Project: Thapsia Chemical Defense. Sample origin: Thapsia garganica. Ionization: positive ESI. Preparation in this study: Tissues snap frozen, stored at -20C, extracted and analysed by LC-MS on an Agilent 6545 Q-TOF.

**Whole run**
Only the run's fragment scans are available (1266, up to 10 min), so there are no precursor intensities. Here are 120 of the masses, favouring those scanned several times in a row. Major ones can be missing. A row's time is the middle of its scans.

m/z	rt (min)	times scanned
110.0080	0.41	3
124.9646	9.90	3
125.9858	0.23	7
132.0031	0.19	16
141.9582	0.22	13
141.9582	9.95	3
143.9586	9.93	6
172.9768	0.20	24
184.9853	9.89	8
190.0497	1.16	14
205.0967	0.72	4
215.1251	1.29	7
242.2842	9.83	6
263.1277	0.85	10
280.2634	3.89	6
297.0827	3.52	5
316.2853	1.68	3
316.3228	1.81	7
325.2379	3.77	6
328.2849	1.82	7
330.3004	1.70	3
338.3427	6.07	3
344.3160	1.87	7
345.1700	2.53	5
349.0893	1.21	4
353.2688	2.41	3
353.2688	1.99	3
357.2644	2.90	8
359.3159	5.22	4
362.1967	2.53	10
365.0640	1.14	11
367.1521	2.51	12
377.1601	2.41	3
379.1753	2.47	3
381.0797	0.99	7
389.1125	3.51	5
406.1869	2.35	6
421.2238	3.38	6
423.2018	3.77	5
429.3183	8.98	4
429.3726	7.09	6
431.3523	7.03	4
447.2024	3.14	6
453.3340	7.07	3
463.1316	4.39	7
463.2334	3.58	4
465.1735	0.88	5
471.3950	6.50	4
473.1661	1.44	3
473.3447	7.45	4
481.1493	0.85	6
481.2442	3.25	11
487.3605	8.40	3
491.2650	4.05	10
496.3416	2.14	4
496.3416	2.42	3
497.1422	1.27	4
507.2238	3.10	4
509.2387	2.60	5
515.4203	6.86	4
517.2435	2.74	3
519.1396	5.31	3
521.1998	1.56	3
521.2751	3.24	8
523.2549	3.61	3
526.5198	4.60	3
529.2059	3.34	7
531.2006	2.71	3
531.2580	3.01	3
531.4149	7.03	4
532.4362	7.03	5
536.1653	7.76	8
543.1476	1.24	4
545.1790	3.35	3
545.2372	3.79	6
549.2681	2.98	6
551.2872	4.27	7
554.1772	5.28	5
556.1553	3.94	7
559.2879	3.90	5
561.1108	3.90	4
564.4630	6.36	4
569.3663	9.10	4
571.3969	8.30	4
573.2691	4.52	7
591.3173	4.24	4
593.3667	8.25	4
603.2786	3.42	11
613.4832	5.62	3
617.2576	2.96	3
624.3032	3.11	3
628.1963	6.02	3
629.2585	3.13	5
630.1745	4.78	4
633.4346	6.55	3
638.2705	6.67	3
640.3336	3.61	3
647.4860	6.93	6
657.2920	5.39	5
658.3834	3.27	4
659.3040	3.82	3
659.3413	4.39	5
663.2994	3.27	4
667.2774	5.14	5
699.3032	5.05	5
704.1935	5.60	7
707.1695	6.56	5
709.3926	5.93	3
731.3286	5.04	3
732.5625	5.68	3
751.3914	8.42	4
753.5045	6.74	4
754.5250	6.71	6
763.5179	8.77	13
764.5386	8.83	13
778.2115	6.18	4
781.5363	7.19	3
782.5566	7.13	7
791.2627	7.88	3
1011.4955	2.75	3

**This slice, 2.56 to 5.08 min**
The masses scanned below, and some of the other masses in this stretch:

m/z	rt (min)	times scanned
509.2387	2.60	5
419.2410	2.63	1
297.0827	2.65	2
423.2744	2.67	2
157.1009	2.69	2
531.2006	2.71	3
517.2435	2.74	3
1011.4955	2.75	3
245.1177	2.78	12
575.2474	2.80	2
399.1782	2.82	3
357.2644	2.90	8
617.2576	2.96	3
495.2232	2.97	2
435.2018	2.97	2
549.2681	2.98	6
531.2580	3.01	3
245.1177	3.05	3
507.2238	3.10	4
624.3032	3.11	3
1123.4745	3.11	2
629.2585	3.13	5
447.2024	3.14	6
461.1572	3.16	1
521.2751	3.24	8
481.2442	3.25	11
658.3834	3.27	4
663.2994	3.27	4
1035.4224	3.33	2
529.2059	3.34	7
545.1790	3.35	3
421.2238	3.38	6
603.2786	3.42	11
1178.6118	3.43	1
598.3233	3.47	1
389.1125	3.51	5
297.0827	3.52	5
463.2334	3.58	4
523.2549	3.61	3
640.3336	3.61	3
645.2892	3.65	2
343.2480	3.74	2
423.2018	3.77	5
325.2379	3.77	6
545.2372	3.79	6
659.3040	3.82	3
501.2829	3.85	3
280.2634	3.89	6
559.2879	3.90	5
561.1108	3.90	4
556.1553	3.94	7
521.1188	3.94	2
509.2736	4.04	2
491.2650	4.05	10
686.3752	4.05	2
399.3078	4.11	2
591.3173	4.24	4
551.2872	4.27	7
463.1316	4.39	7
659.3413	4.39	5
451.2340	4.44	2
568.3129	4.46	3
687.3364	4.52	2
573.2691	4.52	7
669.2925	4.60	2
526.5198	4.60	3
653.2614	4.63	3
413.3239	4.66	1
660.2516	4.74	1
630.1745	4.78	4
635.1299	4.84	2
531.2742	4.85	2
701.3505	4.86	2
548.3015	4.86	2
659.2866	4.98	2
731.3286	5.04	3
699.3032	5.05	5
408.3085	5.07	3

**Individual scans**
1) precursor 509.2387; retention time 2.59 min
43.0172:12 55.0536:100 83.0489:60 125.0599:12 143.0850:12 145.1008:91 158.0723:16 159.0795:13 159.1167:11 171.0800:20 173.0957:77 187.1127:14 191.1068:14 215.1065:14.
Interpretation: Tentatively Nortrilobolide, CC=C(C)C(=O)OC1CC2C(=C1C)C1OC(=O)C(C)(O)C1(O)C(OC(=O)CCC)CC2(C)OC(C)=O (C26H36O10, [M+H]+). Confidence 0.61.
Candidates for C26H36O10 [M+H]+, with the chance of each:
Nortrilobolide, CC=C(C)C(=O)OC1CC2C(=C1C)C1OC(=O)C(C)(O)C1(O)C(OC(=O)CCC)CC2(C)OC(C)=O 0.61
other 0.39
Peaks:
43.0172 C2H3O+
55.0536 C4H7+
83.0489 C5H7O+
125.0599 C7H9O2+
143.0850 C11H11+
145.1008 C11H13+
158.0723 C11H10O+•
159.0795 C11H11O+
159.1167 C12H15+
171.0800 C12H11O+
173.0957 C12H13O+
191.1068 C12H15O2+
215.1065 C14H15O2+

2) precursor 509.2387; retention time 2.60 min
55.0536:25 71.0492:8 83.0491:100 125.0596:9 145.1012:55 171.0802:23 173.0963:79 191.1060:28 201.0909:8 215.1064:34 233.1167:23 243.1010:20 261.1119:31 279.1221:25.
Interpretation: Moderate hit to Nortrilobolide, CC=C(C)C(=O)OC1CC2C(=C1C)C1OC(=O)C(C)(O)C1(O)C(OC(=O)CCC)CC2(C)OC(C)=O; C26H36O10 as [M+H]+. The formula is firmer than the structure. Compound class: Organic acids and derivatives > Carboxylic acids and derivatives.
Peaks:
83.0491 C5H7O+
125.0596 C7H9O2+
145.1012 C11H13+
171.0802 C12H11O+
173.0963 C12H13O+
191.1060 C12H15O2+
201.0909 C13H13O2+
215.1064 C14H15O2+
233.1167 C14H17O3+
243.1010 C15H15O3+
261.1119 C15H17O4+
279.1221 C15H19O5+

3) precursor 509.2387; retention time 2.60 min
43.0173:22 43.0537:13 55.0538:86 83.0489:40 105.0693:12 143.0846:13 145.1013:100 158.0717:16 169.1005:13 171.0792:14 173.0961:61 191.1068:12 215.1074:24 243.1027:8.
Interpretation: Level 3: C26H36O10 | [M+H]+ | Nortrilobolide or isomer | CC=C(C)C(=O)OC1CC2C(=C1C)C1OC(=O)C(C)(O)C1(O)C(OC(=O)CCC)CC2(C)OC(C)=O. Compound class: Organic acids and derivatives > Carboxylic acids and derivatives.
Peaks:
83.0489 C5H7O+
105.0693 C8H9+
143.0846 C11H11+
145.1013 C11H13+
158.0717 C11H10O+•
169.1005 C13H13+
171.0792 C12H11O+
173.0961 C12H13O+
191.1068 C12H15O2+
215.1074 C14H15O2+

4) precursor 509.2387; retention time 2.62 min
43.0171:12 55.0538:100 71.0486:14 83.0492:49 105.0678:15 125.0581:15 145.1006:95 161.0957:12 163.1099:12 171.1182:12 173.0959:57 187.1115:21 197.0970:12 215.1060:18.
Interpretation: Tentatively Nortrilobolide, CC=C(C)C(=O)OC1CC2C(=C1C)C1OC(=O)C(C)(O)C1(O)C(OC(=O)CCC)CC2(C)OC(C)=O (C26H36O10, [M+H]+). Confidence 0.59.
Candidates for C26H36O10 [M+H]+, with the chance of each:
Nortrilobolide, CC=C(C)C(=O)OC1CC2C(=C1C)C1OC(=O)C(C)(O)C1(O)C(OC(=O)CCC)CC2(C)OC(C)=O 0.59
other 0.41
Peaks:
43.0171 C2H3O+
55.0538 C4H7+
71.0486 C4H7O+
83.0492 C5H7O+
145.1006 C11H13+
161.0957 C11H13O+
173.0959 C12H13O+
187.1115 C13H15O+
215.1060 C14H15O2+

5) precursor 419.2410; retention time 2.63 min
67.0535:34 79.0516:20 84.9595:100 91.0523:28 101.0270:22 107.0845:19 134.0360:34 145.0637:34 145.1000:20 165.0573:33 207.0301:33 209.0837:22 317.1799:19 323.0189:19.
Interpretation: By mass alone: 67.0535 C5H7+.

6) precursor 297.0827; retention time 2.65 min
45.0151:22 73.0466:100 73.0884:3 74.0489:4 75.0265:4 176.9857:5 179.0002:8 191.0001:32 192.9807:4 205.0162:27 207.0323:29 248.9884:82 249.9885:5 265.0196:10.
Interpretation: Reads as siloxane background ion. Confidence 0.95.

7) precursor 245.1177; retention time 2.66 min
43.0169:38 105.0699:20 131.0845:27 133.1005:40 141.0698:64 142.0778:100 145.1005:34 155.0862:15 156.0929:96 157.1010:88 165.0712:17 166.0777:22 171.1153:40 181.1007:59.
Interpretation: The ion is C15H17O3+. Confidence 1.00.
Peaks:
43.0169 C2H3O+
105.0699 C8H9+
131.0845 C10H11+
133.1005 C10H13+
141.0698 C11H9+
142.0778 C11H10+•
145.1005 C11H13+
155.0862 C12H11+ (loss of C3H6O3)
156.0929 C12H12+•
157.1010 C12H13+ (loss of C3H4O3)
166.0777 C13H10+•
171.1153 C13H15+ (loss of C2H2O3)
181.1007 C14H13+ (loss of CH2O2 + H2O)

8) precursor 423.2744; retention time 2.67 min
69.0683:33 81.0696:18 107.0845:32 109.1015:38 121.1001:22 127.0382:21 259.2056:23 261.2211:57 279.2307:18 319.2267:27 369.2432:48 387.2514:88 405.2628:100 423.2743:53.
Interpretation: Tentative composition C24H39O6+. Confidence 0.86.
Peaks:
81.0696 C6H9+
107.0845 C8H11+
109.1015 C8H13+
121.1001 C9H13+
127.0382 C6H7O3+
259.2056 C18H27O+
261.2211 C18H29O+
279.2307 C18H31O2+
319.2267 C20H31O3+
369.2432 C24H33O3+ (loss of 3 H2O)
387.2514 C24H35O4+ (loss of 2 H2O)
405.2628 C24H37O5+ (loss of H2O)
423.2743 precursor

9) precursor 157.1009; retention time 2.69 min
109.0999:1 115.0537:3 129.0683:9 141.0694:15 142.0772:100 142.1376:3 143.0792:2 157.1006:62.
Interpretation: The ion is C12H13+. Confidence 1.00.
Peaks:
129.0683 C10H9+ (loss of C2H4)
141.0694 C11H9+ (loss of CH4)
142.0772 C11H10+•
157.1006 precursor

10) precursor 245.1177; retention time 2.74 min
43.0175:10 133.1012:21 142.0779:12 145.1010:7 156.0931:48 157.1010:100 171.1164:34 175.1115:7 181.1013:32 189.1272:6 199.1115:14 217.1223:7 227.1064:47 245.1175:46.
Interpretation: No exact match. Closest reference: 3-hydroxy-3,5a,9-trimethyl-3a,4,5,9b-tetrahydrobenzo[g][1]benzofuran-2,8-dione, CC1=C2C3OC(=O)C(C)(O)C3CCC2(C)C=CC1=O ([M+H]+ 263.1278), shifted by -18.0106 (-H2O). (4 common, 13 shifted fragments) That gives C15H17O3+. The formula is firmer than the structure.
Peaks:
142.0779 C11H10+•
145.1010 C11H13+
156.0931 C12H12+•
157.1010 C12H13+ (loss of C3H4O3)
171.1164 C13H15+ (loss of C2H2O3)
175.1115 C12H15O+ (loss of C3H2O2)
181.1013 C14H13+ (loss of CH2O2 + H2O)
189.1272 C13H17O+ (loss of C2O2)
199.1115 C14H15O+ (loss of CH2O2)
217.1223 C14H17O2+ (loss of CO)
227.1064 C15H15O2+ (loss of H2O)
245.1175 precursor

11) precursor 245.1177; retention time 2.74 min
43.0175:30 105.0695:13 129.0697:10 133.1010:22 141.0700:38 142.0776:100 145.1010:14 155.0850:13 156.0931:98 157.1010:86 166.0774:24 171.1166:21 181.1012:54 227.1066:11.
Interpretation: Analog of Pterosin A (Cc1cc2c(c(C)c1CCO)C(=O)C(C)(CO)C2); mass difference -4.0313, -H4. (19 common, 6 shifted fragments) Ion C15H17O3+, neutral C15H16O3. Treat the relationship as a lead only.
Peaks:
105.0695 C8H9+
129.0697 C10H9+
133.1010 C10H13+
141.0700 C11H9+
142.0776 C11H10+•
145.1010 C11H13+
155.0850 C12H11+ (loss of C3H6O3)
156.0931 C12H12+•
157.1010 C12H13+ (loss of C3H4O3)
166.0774 C13H10+•
171.1166 C13H15+ (loss of C2H2O3)
181.1012 C14H13+ (loss of CH2O2 + H2O)

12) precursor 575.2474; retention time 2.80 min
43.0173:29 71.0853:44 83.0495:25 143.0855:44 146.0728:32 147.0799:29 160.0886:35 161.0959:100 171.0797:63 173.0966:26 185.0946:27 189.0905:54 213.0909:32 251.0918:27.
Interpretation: Tentative composition C30H39O11+. Confidence 0.57.
Peaks:
43.0173 C2H3O+
71.0853 C5H11+
83.0495 C5H7O+
143.0855 C11H11+
146.0728 C10H10O+•
147.0799 C10H11O+
160.0886 C11H12O+•
161.0959 C11H13O+
171.0797 C12H11O+
173.0966 C12H13O+
185.0946 C13H13O+
189.0905 C12H13O2+
213.0909 C14H13O2+
251.0918 C13H15O5+

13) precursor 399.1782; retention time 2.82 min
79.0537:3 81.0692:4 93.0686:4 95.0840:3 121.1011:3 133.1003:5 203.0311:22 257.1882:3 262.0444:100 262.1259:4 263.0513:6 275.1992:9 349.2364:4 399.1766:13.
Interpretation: Ion C21H28NaO6+, likely [M+Na]+ of C21H28O6; structure open. Confidence 0.77.
Peaks:
93.0686 C7H9+
133.1003 C10H13+
203.0311 C9H8NaO4+
262.0444 C11H11NaO6+•
263.0513 C11H12NaO6+
399.1766 precursor

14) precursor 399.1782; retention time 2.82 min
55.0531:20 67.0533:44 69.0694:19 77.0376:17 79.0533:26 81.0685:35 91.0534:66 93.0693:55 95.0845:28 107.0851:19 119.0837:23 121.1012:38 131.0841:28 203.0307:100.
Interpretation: Tentative composition C23H27O6+. Confidence 0.66.
Peaks:
55.0531 C4H7+
67.0533 C5H7+
69.0694 C5H9+
77.0376 C6H5+
79.0533 C6H7+
81.0685 C6H9+
91.0534 C7H7+
93.0693 C7H9+
95.0845 C7H11+
107.0851 C8H11+
121.1012 C9H13+
131.0841 C10H11+

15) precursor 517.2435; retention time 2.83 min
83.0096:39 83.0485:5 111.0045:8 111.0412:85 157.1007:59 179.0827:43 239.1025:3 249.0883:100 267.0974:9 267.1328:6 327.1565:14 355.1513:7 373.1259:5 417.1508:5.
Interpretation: Tentative composition C28H37O9+. This scan alone may not settle the call. Much of the strong signal is not assigned to this ion.

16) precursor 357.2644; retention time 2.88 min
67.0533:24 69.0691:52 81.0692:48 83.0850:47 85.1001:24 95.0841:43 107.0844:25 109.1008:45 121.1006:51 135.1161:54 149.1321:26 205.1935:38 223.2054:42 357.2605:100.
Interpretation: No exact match. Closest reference: MG 16:1 ([M+H-H2O]+ 311.2581), shifted by +46.0055 (+CH2O2). (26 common, 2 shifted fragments) Ion formula C20H37O5+. Treat the relationship as a lead only.
Peaks:
67.0533 C5H7+
69.0691 C5H9+
81.0692 C6H9+
83.0850 C6H11+
85.1001 C6H13+
95.0841 C7H11+
107.0844 C8H11+
109.1008 C8H13+
121.1006 C9H13+
135.1161 C10H15+
149.1321 C11H17+
357.2605 precursor

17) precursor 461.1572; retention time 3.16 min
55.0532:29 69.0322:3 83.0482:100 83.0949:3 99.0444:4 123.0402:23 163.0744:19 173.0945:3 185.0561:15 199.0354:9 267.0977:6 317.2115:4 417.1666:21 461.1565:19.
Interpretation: Ion C25H26NaO7+, likely [M+Na]+ of C25H26O7; structure open. Confidence 0.95.
Peaks:
55.0532 C4H7+
83.0482 C5H7O+
99.0444 C5H7O2+
123.0402 C5H8NaO2+
163.0744 C10H11O2+
185.0561 C10H10NaO2+
199.0354 C10H8NaO3+
267.0977 C15H16NaO3+
417.1666 C24H26NaO5+ (loss of CO2)
461.1565 precursor

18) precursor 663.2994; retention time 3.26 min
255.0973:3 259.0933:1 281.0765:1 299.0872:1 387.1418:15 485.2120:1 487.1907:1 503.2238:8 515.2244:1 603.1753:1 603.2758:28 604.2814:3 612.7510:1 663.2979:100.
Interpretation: Ion C32H48NaO13+, likely [M+Na]+ of C32H48O13; structure open. Confidence 0.93. Likely class: Carboxylic acids and derivatives.
Peaks:
255.0973 C14H16NaO3+
487.1907 C24H32NaO9+
603.2758 C30H44NaO11+ (loss of C2H4O2)
663.2979 precursor

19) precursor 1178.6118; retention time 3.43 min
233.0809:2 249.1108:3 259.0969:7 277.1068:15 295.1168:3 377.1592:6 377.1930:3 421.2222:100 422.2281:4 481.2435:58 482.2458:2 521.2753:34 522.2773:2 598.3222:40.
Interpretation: Ion C60H92NO22+, likely [2M+NH4]+ of C30H44O11; structure open. Another ion of the same compound would help confirm this. Confidence 0.92.
Peaks:
259.0969 C15H15O4+
277.1068 C15H17O5+
377.1592 C20H25O7+
421.2222 C23H33O7+
481.2435 C25H37O9+

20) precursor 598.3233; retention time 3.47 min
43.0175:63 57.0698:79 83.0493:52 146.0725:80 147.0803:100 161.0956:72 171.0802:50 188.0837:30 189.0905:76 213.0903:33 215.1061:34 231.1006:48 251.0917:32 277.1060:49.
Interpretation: Appears at about the same time as scan 19, and together they fit one molecule, C30H44O11, as [2M+NH4]+ there and [M+NH4]+ here. [M+NH4]+ of C30H44O11; a weak lead is CC=C(C)C(=O)OC1C(C)=C2C(C1OC(=O)CCCCCCC)C(C)(OC(C)=O)CC(O)C1(O)C2OC(=O)C1(C)O or something close to it. Confidence 0.50.
Candidates for C30H44O11 [M+NH4]+, with the chance of each:
CC=C(C)C(=O)OC1C(C)=C2C(C1OC(=O)CCCCCCC)C(C)(OC(C)=O)CC(O)C1(O)C2OC(=O)C1(C)O 0.33
CC=C(C)C(=O)OC1C(C)=C2C(C1OC(=O)CCCCCCC)C(C)(OC(C)=O)CC1OC(=O)C(C)(O)C1(O)C2O 0.10
CCCCCCCC(=O)OC1C(=O)C(C)=C2C1C(C)(OC(C)=O)CC(OC(=O)C(C)CC)C1(O)C2OC(=O)C1(C)O 0.03
other 0.54
Peaks:
43.0175 C2H3O+
57.0698 C4H9+
83.0493 C5H7O+
146.0725 C10H10O+•
147.0803 C10H11O+
161.0956 C11H13O+
171.0802 C12H11O+
188.0837 C12H12O2+•
189.0905 C12H13O2+
213.0903 C14H13O2+
215.1061 C14H15O2+
231.1006 C14H15O3+
251.0917 C13H15O5+
277.1060 C15H17O5+

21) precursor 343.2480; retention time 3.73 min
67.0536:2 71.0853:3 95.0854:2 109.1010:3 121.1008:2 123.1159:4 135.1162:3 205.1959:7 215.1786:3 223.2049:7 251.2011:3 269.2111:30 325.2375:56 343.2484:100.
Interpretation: The ion is C19H35O5+. Confidence 0.97.
Peaks:
71.0853 C5H11+
109.1010 C8H13+
123.1159 C9H15+
135.1162 C10H15+
205.1959 C15H25+
215.1786 C16H23+
223.2049 C15H27O+
251.2011 C16H27O2+ (loss of C3H8O3)
269.2111 C16H29O3+ (loss of C3H6O2)
325.2375 C19H33O4+ (loss of H2O)
343.2484 precursor

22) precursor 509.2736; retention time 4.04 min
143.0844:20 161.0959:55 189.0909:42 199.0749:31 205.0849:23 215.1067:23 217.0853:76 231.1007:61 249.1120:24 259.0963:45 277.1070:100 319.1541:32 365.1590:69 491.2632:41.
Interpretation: The ion is C27H41O9+. May be an in-source fragment. Confidence 1.00.
Peaks:
143.0844 C11H11+
161.0959 C11H13O+
189.0909 C12H13O2+
199.0749 C13H11O2+
205.0849 C12H13O3+
215.1067 C14H15O2+
217.0853 C13H13O3+
231.1007 C14H15O3+
249.1120 C14H17O4+
259.0963 C15H15O4+
277.1070 C15H17O5+
319.1541 C18H23O5+
365.1590 C19H25O7+
491.2632 C27H39O8+ (loss of H2O)

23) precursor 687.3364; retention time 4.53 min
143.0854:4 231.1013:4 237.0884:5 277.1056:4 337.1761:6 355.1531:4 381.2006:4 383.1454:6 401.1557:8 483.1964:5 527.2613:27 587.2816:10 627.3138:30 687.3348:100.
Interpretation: [M+Na]+ of C35H52O12; a weak lead is CC=C(C)C(=O)OC1C(C)=C2C(C1OC(=O)CCCCCCC)C(C)(OC(C)=O)CC(OC(=O)C(C)CC)C1(O)C2OC(=O)C1(C)O or something close to it. Confidence 0.50. Likely class: Carboxylic acids and derivatives.
Candidates for C35H52O12 [M+Na]+, with the chance of each:
CC=C(C)C(=O)OC1C(C)=C2C(C1OC(=O)CCCCCCC)C(C)(OC(C)=O)CC(OC(=O)C(C)CC)C1(O)C2OC(=O)C1(C)O 0.22
CC=C(C)C(=O)OC1C(C)=C2C(C1OC(=O)CCCC(C)CC)C(C)(OC(C)=O)CC(OC(=O)C(C)CC)C1(O)C2OC(=O)C1(C)O 0.07
CC=C(C)C(=O)OC1C(C)=C2C(C1OC(=O)CCCCC(C)C)C(C)(OC(C)=O)CC(OC(=O)C(C)CC)C1(O)C2OC(=O)C1(C)O 0.03
other 0.68
Peaks:
143.0854 C11H11+
231.1013 C14H15O3+
237.0884 C14H14NaO2+
337.1761 C20H26NaO3+
381.2006 C22H30NaO4+
483.1964 C25H32NaO8+
687.3348 precursor

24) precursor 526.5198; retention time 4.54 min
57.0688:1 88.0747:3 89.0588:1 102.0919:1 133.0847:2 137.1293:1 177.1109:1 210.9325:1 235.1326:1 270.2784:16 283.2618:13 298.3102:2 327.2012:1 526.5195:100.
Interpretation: Tentative composition C33H68NO3+. Confidence 0.77.
Peaks:
57.0688 C4H9+
88.0747 C4H10NO+
270.2784 C17H36NO+
283.2618 C18H35O2+
298.3102 C19H40NO+
526.5195 precursor

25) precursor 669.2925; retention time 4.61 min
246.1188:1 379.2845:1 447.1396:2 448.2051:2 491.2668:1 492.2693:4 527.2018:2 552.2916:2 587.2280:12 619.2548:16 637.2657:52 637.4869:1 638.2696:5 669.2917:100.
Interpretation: Ion C37H41N4O8+, likely [M+H]+ of C37H40N4O8; structure open. This scan alone may not settle the call. Confidence 0.75.
Peaks:
587.2280 C35H31N4O5+
619.2548 C36H35N4O6+
637.2657 C36H37N4O7+ (loss of CH4O)
669.2917 precursor

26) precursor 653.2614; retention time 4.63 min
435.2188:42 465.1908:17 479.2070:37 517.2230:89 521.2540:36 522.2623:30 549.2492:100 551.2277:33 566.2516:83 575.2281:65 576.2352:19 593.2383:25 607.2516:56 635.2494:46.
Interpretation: Tentative composition C36H37N4O8+. Confidence 0.55.
Peaks:
435.2188 C28H27N4O+
522.2623 C34H36NO4+
551.2277 C32H31N4O5+
575.2281 C34H31N4O5+ (loss of C2H6O3)
593.2383 C34H33N4O6+ (loss of C2H4O2)
607.2516 C35H35N4O6+ (loss of CH2O2)
635.2494 C36H35N4O7+ (loss of H2O)

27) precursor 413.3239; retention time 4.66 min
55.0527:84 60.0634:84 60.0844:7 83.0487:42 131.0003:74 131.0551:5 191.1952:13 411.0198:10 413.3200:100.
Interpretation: Tentative composition C22H46NaO5+. This scan alone may not settle the call. Much of the strong signal is not assigned to this ion.

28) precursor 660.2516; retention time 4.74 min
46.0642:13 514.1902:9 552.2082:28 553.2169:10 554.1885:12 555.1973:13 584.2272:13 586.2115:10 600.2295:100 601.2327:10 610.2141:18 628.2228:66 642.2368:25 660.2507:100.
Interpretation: Losses from the precursor: H2O to 642.2368, CH4O to 628.2228, C2H4O2 to 600.2295. By mass alone: 46.0642 C2H8N+.

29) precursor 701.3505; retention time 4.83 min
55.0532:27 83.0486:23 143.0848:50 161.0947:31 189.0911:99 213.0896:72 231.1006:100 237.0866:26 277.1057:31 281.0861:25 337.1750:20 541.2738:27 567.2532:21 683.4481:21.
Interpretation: Tentative composition C36H54NaO12+. This scan alone may not settle the call. Confidence 0.87.
Peaks:
55.0532 C4H7+
83.0486 C5H7O+
143.0848 C11H11+
161.0947 C11H13O+
189.0911 C12H13O2+
231.1006 C14H15O3+
237.0866 C14H14NaO2+
281.0861 C10H17O9+
337.1750 C20H26NaO3+
541.2738 C29H42NaO8+
567.2532 C30H40NaO9+

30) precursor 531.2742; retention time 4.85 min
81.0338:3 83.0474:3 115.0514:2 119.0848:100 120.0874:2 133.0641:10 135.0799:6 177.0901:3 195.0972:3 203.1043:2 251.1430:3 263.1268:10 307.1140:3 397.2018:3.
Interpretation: Tentative composition C33H39O6+. Another ion of the same compound would help confirm this. Confidence 0.87.
Peaks:
119.0848 C9H11+
133.0641 C9H9O+
135.0799 C9H11O+
263.1268 C15H19O4+

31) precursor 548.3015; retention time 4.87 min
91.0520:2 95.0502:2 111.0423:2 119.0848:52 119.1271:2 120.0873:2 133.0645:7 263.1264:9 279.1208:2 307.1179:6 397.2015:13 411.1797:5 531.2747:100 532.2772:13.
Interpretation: Ion C33H42NO6+, likely [M+NH4]+ of C33H38O6; structure open. Confidence 0.89.
Peaks:
119.0848 C9H11+
133.0645 C9H9O+
263.1264 C15H19O4+
307.1179 C16H19O6+
397.2015 C24H29O5+
411.1797 C24H27O6+
531.2747 C33H39O6+ (loss of NH3)

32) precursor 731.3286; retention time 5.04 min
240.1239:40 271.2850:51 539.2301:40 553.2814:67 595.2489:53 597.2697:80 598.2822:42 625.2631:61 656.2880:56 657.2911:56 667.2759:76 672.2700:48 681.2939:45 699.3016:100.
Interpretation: Candidate ion formulas, none certain: C39H47N4O10+, score 0.11. Losses from the precursor: CH4O to 699.3016.

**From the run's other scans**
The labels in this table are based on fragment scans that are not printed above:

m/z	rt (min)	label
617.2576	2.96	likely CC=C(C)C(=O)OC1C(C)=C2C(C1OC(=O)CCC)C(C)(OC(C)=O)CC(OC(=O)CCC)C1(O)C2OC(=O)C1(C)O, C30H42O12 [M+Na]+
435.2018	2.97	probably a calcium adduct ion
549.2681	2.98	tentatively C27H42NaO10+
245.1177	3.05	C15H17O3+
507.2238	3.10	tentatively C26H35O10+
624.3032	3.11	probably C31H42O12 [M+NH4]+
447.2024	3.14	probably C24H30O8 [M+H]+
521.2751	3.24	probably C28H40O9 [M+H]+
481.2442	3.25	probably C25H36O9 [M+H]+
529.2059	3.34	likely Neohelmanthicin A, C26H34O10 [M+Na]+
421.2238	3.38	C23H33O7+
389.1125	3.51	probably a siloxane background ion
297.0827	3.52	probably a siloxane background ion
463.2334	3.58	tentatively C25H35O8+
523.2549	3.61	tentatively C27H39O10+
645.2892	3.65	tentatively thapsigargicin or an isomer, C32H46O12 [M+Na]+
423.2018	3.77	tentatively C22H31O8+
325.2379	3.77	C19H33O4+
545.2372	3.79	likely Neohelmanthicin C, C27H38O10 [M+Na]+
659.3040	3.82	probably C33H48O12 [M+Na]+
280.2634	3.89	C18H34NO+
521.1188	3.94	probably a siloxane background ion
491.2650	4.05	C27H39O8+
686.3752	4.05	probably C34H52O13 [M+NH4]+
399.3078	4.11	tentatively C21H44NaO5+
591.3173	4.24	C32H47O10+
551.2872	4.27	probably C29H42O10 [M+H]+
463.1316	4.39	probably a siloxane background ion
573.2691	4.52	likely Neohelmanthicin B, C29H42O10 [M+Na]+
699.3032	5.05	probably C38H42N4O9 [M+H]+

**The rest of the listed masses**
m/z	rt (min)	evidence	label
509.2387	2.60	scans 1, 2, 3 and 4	tentatively Nortrilobolide, C26H36O10 [M+H]+
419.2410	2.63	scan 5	unknown
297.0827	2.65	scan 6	probably a siloxane background ion
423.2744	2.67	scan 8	tentatively C24H39O6+
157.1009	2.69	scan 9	C12H13+
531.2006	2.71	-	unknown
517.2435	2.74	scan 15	tentatively C28H37O9+ (the spectrum may be mixed)
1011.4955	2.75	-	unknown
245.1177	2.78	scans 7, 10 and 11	C15H17O3+
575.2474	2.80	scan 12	tentatively C30H39O11+
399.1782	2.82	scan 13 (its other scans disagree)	probably C21H28O6 [M+Na]+
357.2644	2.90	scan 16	C20H37O5+
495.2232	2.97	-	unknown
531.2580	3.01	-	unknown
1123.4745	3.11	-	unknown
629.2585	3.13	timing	probably [M+Na]+ of the molecule that gives 624.3032 (C31H42O12)
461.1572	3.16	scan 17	probably C25H26O7 [M+Na]+
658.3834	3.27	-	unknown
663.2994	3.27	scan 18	probably C32H48O13 [M+Na]+
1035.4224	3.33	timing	probably [2M+Na]+ of the molecule that gives 529.2059 (likely Neohelmanthicin A)
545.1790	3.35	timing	probably [M+K]+ of the molecule that gives 529.2059 (likely Neohelmanthicin A)
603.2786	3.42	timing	probably [M+Na]+ of the molecule that gives 598.3233 (C30H44O11)
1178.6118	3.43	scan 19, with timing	probably [2M+NH4]+ of the molecule that gives 598.3233 (C30H44O11)
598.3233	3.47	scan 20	tentatively CC=C(C)C(=O)OC1C(C)=C2C(C1OC(=O)CCCCCCC)C(C)(OC(C)=O)CC(O)C1(O)C2OC(=O)C1(C)O or an isomer, C30H44O11 [M+NH4]+
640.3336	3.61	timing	probably [M+NH4]+ of the molecule that gives 645.2892 (tentatively thapsigargicin or an isomer)
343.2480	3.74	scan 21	C19H35O5+
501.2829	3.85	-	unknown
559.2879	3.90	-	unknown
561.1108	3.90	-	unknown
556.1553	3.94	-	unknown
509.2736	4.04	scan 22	C27H41O9+
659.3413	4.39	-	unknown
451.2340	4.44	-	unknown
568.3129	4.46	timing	probably [M+NH4]+ of the molecule that gives 573.2691 (likely Neohelmanthicin B)
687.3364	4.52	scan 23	tentatively CC=C(C)C(=O)OC1C(C)=C2C(C1OC(=O)CCCCCCC)C(C)(OC(C)=O)CC(OC(=O)C(C)CC)C1(O)C2OC(=O)C1(C)O or an isomer, C35H52O12 [M+Na]+
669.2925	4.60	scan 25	probably C37H40N4O8 [M+H]+
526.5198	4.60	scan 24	tentatively C33H68NO3+
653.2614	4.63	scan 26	tentatively C36H37N4O8+
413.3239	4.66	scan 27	tentatively C22H46NaO5+ (the spectrum may be mixed)
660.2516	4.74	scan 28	unknown
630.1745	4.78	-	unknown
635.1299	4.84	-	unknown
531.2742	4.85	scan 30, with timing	probably [M+H]+ of the molecule that gives 548.3015 (C33H38O6)
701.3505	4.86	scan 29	tentatively C36H54NaO12+
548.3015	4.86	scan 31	probably C33H38O6 [M+NH4]+
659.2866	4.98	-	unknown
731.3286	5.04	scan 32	unknown
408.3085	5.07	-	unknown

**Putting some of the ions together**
- At 3.11 min, 2 masses probably come from one molecule, C31H42O12: 624.3032 [M+NH4]+ and 629.2585 [M+Na]+.
- At 3.34 min, 3 masses probably come from one molecule, likely Neohelmanthicin A (C26H34O10): 529.2059 [M+Na]+, 545.1790 [M+K]+ and 1035.4224 [2M+Na]+.
- At 3.47 min, 3 masses probably come from one molecule, tentatively CC=C(C)C(=O)OC1C(C)=C2C(C1OC(=O)CCCCCCC)C(C)(OC(C)=O)CC(O)C1(O)C2OC(=O)C1(C)O or an isomer (C30H44O11): 598.3233 [M+NH4]+, 603.2786 [M+Na]+ and 1178.6118 [2M+NH4]+.
- At 3.65 min, 2 masses probably come from one molecule, tentatively thapsigargicin or an isomer (C32H46O12): 645.2892 [M+Na]+ and 640.3336 [M+NH4]+.
- At 4.52 min, 2 masses probably come from one molecule, likely Neohelmanthicin B (C29H42O10): 573.2691 [M+Na]+ and 568.3129 [M+NH4]+.
- At 4.86 min, 2 masses probably come from one molecule, C33H38O6: 548.3015 [M+NH4]+ and 531.2742 [M+H]+.